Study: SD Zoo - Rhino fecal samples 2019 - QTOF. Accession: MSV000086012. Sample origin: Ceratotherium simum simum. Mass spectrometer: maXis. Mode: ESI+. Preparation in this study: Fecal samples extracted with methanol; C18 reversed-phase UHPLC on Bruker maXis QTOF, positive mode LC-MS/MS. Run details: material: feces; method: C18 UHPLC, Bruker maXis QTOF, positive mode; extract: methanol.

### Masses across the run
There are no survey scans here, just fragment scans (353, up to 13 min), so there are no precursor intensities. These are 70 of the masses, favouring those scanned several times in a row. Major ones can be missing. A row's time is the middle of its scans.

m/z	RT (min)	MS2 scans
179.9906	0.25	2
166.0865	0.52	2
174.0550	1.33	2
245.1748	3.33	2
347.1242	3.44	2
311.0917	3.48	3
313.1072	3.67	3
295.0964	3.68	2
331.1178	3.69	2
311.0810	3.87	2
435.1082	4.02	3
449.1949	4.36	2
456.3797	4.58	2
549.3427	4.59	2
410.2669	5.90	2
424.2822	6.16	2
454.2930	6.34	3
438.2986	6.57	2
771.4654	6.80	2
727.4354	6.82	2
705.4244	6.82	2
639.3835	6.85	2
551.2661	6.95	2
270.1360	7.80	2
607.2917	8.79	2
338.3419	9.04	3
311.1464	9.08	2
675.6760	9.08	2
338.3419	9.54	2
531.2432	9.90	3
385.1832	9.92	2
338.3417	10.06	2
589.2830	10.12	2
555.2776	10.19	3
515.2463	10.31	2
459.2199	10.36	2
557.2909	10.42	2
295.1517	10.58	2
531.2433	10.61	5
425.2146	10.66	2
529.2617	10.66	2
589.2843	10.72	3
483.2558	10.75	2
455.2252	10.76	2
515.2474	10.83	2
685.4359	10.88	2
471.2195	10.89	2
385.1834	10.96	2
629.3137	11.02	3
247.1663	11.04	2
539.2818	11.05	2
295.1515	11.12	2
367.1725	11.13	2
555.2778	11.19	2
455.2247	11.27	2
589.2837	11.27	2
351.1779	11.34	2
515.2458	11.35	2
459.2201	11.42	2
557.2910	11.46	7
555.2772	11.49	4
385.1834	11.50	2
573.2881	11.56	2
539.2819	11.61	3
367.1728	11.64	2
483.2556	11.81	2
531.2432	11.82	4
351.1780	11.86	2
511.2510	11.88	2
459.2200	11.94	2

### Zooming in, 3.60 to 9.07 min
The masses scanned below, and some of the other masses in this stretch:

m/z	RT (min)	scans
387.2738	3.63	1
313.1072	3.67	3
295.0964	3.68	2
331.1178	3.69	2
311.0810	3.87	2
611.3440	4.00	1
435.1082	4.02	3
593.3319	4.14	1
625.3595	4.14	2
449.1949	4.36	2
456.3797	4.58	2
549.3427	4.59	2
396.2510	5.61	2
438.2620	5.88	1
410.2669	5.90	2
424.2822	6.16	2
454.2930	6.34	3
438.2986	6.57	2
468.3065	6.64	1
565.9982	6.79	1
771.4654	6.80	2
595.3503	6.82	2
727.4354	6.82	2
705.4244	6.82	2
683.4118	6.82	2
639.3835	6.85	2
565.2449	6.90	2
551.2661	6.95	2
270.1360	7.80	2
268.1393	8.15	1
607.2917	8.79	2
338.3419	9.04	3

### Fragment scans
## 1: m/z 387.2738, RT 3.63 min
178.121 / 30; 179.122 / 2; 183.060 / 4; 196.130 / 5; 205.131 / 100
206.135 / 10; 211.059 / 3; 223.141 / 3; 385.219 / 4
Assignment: Composition C20H36N4NaO2+; not identified further.
Peak assignments: 205.131: C10H18N2NaO+ | 196.130: C9H19NNaO2+ | 178.121: C9H17NNaO+

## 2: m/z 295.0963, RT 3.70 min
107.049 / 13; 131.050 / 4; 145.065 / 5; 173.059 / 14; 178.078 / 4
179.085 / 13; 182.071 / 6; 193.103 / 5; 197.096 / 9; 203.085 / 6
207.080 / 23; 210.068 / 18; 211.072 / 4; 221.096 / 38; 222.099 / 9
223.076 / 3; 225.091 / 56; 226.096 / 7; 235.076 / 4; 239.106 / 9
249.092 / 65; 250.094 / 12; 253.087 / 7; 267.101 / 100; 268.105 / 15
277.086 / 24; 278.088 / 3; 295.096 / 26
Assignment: Composition C18H15O4+; not identified further.
Peak assignments: 295.096: precursor | 277.086: C18H13O3+ loss of H2O | 267.101: C17H15O3+ loss of CO | 253.087: C16H13O3+ loss of C2H2O | 249.092: C17H13O2+ loss of CH2O2 | 239.106: C16H15O2+ loss of C2O2 | 225.091: C15H13O2+ loss of C3H2O2 | 221.096: C16H13O+ loss of C2H2O3 | 207.080: C15H11O+ loss of C3H4O3 | 203.085: C16H11+ loss of C2H4O4 | 197.096: C14H13O+ loss of C4H2O3 | 193.103: C15H13+ | 173.059: C11H9O2+ | 145.065: C10H9O+ | 131.050: C9H7O+ | 107.049: C7H7O+

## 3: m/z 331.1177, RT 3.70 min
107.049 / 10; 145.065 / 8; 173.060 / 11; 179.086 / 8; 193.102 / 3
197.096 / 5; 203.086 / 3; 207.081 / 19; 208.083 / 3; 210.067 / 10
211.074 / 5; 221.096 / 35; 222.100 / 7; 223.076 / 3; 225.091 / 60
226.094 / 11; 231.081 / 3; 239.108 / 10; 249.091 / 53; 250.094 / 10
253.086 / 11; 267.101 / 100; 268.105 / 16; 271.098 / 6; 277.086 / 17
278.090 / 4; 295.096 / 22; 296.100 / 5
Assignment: C18H19O6+; most likely C18H18O6 as [M+H]+. No structure assigned.
Peak assignments: 295.096: C18H15O4+ loss of 2 H2O | 277.086: C18H13O3+ loss of 3 H2O | 271.098: C16H15O4+ loss of C2H4O2 | 267.101: C17H15O3+ loss of CH2O2 + H2O | 253.086: C16H13O3+ loss of C2H6O3 | 249.091: C17H13O2+ | 239.108: C16H15O2+ loss of C2H4O4 | 225.091: C15H13O2+ | 221.096: C16H13O+ | 207.081: C15H11O+ | 197.096: C14H13O+ | 179.086: C14H11+ | 173.060: C11H9O2+ | 145.065: C10H9O+ | 107.049: C7H7O+

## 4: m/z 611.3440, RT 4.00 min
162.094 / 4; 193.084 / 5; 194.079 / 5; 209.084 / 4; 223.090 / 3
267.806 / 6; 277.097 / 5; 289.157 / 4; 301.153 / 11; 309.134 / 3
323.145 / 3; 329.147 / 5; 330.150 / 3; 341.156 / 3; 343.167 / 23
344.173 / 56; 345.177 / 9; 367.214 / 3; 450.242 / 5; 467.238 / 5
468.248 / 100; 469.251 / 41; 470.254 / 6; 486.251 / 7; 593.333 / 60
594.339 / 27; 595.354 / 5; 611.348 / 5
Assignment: C33H47N4O7+; most likely C33H46N4O7 as [M+H]+. No structure assigned.
Structure candidates for C33H46N4O7 [M+H]+, most likely first: CCC1C(C=C2NC(Cc3[nH]c(CC4NC(=O)C(C(C)O)=C4C)c(C)c3CCC(=O)O)=C(CCC(=O)O)C2C)NC(=O)C1C 6% | CC=C1C(O)NC(Cc2[nH]c(C=c3[nH]c(=C(O)C4NC(=O)C(C)C4CC)c(C)c3CCC(=O)O)c(CCC(=O)O)c2C)C1C 6% | none of these 88%
Peak assignments: 611.348: precursor | 593.333: C33H45N4O6+ loss of H2O | 486.251: C27H36NO7+ | 468.248: C26H34N3O5+ | 329.147: C13H21N4O6+ | 277.097: C17H13N2O2+

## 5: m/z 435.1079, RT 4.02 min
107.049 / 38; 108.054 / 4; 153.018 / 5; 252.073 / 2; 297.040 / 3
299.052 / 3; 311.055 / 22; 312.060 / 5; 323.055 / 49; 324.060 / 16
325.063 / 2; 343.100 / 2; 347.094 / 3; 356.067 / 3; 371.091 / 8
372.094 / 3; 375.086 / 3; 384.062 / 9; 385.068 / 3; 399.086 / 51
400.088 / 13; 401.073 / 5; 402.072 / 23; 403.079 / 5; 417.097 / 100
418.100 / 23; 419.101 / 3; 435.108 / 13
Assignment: C24H19O8+; most likely C24H18O8 as [M+H]+. No structure assigned.
Peak assignments: 435.108: precursor | 417.097: C24H17O7+ loss of H2O | 403.079: C23H15O7+ loss of CH4O | 399.086: C24H15O6+ loss of 2 H2O | 371.091: C23H15O5+ loss of CH2O2 + H2O | 323.055: C18H11O6+ | 311.055: C17H11O6+ | 153.018: C7H5O4+ | 107.049: C7H7O+

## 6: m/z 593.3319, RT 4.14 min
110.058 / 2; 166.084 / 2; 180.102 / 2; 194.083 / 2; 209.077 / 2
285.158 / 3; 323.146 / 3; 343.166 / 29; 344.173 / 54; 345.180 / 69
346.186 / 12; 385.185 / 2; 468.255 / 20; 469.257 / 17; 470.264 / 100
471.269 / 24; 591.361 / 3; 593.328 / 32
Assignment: C33H45N4O6+; most likely C33H44N4O6 as [M+H]+. No structure assigned. Likely class: Tetrapyrroles and derivatives.
Structure candidates for C33H44N4O6 [M+H]+, most likely first: Urobilinogen, CCC1=C(C)C(Cc2[nH]c(Cc3[nH]c(CC4NC(=O)C(C)=C4CC)c(C)c3CCC(=O)O)c(CCC(=O)O)c2C)NC1=O 49% | CCC1=C(C)C(Cc2[nH]c(Cc3[nH]c(CC4NC(=O)C(CC)=C4C)c(C)c3CCC(=O)O)c(CCC(=O)O)c2C)NC1=O 3% | CCC=C(C)C(Cc1[nH]c(C=C2N=C(CC3NC(=O)C(C)=C3CC)C(C)=C2CCC(=O)O)c(CCC(=O)O)c1C)NC=O 3% | none of these 45%
Peak assignments: 593.328: precursor | 470.264: C26H36N3O5+ | 469.257: C28H37O6+ | 468.255: C31H34NO3+ | 345.180: C19H25N2O4+ | 343.166: C19H23N2O4+

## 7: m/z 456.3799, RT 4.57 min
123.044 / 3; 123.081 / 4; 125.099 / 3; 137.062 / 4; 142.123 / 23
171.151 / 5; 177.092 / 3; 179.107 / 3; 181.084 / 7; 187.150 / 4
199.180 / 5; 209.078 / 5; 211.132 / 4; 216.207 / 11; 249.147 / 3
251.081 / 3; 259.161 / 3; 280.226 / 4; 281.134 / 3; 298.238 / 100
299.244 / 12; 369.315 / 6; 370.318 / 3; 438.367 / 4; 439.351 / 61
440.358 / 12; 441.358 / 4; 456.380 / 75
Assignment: C25H50N3O4+; most likely C25H49N3O4 as [M+H]+. No structure assigned.
Peak assignments: 456.380: precursor | 439.351: C25H47N2O4+ loss of NH3 | 438.367: C25H48N3O3+ loss of H2O | 298.238: C17H32NO3+ | 280.226: C17H30NO2+ | 216.207: C11H26N3O+ | 199.180: C11H23N2O+ | 142.123: C8H16NO+

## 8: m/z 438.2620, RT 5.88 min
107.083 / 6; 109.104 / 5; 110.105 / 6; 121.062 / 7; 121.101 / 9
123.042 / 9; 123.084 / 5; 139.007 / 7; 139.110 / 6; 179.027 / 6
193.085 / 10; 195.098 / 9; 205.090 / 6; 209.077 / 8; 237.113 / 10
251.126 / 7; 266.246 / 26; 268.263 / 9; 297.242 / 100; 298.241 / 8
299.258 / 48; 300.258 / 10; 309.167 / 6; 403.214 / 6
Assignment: Lipid: LPE 15:1 (C20H40NO7P, [M+H]+).
Peak assignments: 299.258: C18H35O3+ | 297.242: C18H33O3+ | 268.263: C17H34NO+ | 266.246: C17H32NO+ | 121.101: C9H13+

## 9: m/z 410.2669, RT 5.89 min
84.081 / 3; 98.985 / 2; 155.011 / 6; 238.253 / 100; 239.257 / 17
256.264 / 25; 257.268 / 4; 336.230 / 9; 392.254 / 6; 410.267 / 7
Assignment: Lipid LPE O-14:1 (C19H40NO6P, [M+H]+); chains and positions are not fixed.
Peak assignments: 410.267: precursor | 392.254: C19H39NO5P+ loss of H2O | 336.230: C16H35NO4P+ loss of C3H6O2 | 256.264: C16H34NO+ | 238.253: C16H32N+ | 155.011: C3H8O5P+

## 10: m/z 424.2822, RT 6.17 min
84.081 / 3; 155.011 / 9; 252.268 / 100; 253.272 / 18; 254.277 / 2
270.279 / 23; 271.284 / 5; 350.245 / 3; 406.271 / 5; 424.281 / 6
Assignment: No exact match. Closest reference: LPE O-16:1 ([M+H]+ 438.2979), shifted by -14.0157 (-CH2). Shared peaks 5, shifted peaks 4. Likely C20H42NO6P, observed as [M+H]+. Likely change: one CH2 fewer (demethylated form or lower homolog). The scaffold is a hypothesis.
Peak assignments: 424.281: precursor | 406.271: C20H41NO5P+ loss of H2O | 350.245: C17H37NO4P+ loss of C3H6O2 | 270.279: C17H36NO+ | 252.268: C17H34N+ | 155.011: C3H8O5P+ | 84.081: C5H10N+

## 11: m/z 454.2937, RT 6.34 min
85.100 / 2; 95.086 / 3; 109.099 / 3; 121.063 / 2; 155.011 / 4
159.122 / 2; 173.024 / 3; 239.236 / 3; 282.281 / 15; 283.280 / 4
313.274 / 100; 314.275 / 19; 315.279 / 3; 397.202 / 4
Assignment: Lipid: LPE 16:0 (C21H44NO7P, [M+H]+).
Peak assignments: 313.274: C19H37O3+ | 282.281: C18H36NO+

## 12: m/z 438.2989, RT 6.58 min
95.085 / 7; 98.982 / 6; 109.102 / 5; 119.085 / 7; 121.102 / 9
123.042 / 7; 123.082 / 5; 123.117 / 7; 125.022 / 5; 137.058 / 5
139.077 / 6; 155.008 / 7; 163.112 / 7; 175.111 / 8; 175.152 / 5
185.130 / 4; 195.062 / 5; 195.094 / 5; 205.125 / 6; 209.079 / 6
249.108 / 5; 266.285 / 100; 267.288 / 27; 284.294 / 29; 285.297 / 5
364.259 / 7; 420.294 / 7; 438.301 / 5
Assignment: C21H45NO6P+; most likely C21H44NO6P as [M+H]+. No structure assigned.
Peak assignments: 438.301: precursor | 364.259: C18H39NO4P+ loss of C3H6O2 | 284.294: C18H38NO+ | 266.285: C18H36N+ | 175.111: C12H15O+ | 163.112: C11H15O+ | 125.022: C6H5O3+ | 123.117: C9H15+ | 121.102: C9H13+ | 119.085: C9H11+ | 109.102: C8H13+ | 95.085: C7H11+

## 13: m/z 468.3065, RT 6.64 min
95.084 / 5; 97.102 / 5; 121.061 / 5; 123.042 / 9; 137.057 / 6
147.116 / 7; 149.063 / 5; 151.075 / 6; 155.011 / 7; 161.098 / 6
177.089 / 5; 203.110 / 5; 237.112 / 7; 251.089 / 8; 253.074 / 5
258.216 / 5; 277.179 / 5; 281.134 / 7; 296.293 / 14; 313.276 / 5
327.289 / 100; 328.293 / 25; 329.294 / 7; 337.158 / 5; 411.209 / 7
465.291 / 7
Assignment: Fragments are those of a lysophosphatidylethanolamine. Mass fits LPE 17:0, C22H46NO7P, as [M+H]+.
Peak assignments: 327.289: C20H39O3+ | 313.276: C19H37O3+ | 296.293: C19H38NO+ | 155.011: C3H8O5P+ | 151.075: C9H11O2+ | 147.116: C11H15+ | 97.102: C7H13+

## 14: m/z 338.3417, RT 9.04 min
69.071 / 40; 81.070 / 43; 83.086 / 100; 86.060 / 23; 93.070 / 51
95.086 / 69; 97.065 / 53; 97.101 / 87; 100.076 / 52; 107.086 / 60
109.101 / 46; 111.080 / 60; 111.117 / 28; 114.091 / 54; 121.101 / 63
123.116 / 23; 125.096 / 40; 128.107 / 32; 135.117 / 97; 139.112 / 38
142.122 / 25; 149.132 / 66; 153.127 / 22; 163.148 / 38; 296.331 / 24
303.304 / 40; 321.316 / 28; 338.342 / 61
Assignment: Composition C22H44NO+; not identified further. Likely class: Fatty Acyls.
Peak assignments: 338.342: precursor | 321.316: C22H41O+ loss of NH3 | 303.304: C22H39+ loss of H2O + NH3 | 296.331: C20H42N+ loss of C2H2O | 163.148: C12H19+ | 153.127: C10H17O+ | 149.132: C11H17+ | 142.122: C8H16NO+ | 139.112: C9H15O+ | 135.117: C10H15+ | 128.107: C7H14NO+ | 125.096: C8H13O+ | 123.116: C9H15+ | 121.101: C9H13+ | 114.091: C6H12NO+ | 111.117: C8H15+ | 111.080: C7H11O+ | 109.101: C8H13+ | 107.086: C8H11+ | 100.076: C5H10NO+ | 97.101: C7H13+ | 97.065: C6H9O+ | 95.086: C7H11+ | 93.070: C7H9+ | 86.060: C4H8NO+ | 83.086: C6H11+ | 81.070: C6H9+ | 69.071: C5H9+

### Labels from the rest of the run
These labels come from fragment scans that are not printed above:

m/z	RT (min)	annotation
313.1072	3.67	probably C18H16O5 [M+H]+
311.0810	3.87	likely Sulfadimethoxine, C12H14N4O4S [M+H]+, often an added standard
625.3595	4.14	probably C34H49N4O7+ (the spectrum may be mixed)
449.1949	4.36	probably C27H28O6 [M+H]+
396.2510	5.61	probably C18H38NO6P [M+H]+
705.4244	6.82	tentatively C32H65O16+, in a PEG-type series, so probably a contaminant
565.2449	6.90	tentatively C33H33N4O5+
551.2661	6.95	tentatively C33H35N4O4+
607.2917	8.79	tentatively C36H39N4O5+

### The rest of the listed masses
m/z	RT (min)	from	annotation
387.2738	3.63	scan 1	C20H36N4NaO2+
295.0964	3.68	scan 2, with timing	probably [M+H-2H2O]+ of the molecule that gives 331.1178 (C18H18O6)
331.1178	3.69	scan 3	probably C18H18O6 [M+H]+
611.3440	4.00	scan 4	probably C33H46N4O7 [M+H]+
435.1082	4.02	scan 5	probably C24H18O8 [M+H]+
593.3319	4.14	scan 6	probably C33H44N4O6 [M+H]+
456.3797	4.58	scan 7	probably C25H49N3O4 [M+H]+
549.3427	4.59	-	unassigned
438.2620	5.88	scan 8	LPE 15:1, C20H40NO7P [M+H]+
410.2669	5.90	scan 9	LPE O-14:1, C19H40NO6P [M+H]+
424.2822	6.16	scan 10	probably C20H42NO6P [M+H]+
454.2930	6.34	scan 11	LPE 16:0, C21H44NO7P [M+H]+
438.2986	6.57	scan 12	probably C21H44NO6P [M+H]+
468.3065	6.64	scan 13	LPE 17:0, C22H46NO7P [M+H]+
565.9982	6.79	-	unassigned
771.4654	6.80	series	probably an ethoxylated polymer, one of a series 44.026 Da apart in neutral mass
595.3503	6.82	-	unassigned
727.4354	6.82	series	probably an ethoxylated polymer, one of a series 44.026 Da apart in neutral mass
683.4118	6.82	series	probably an ethoxylated polymer, one of a series 44.026 Da apart in neutral mass
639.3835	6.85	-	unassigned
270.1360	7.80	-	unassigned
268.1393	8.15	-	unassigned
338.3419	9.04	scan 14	C22H44NO+

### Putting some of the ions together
- At 3.69 min, 2 masses probably come from one molecule, C18H18O6: 331.1178 [M+H]+ and 295.0964 [M+H-2H2O]+.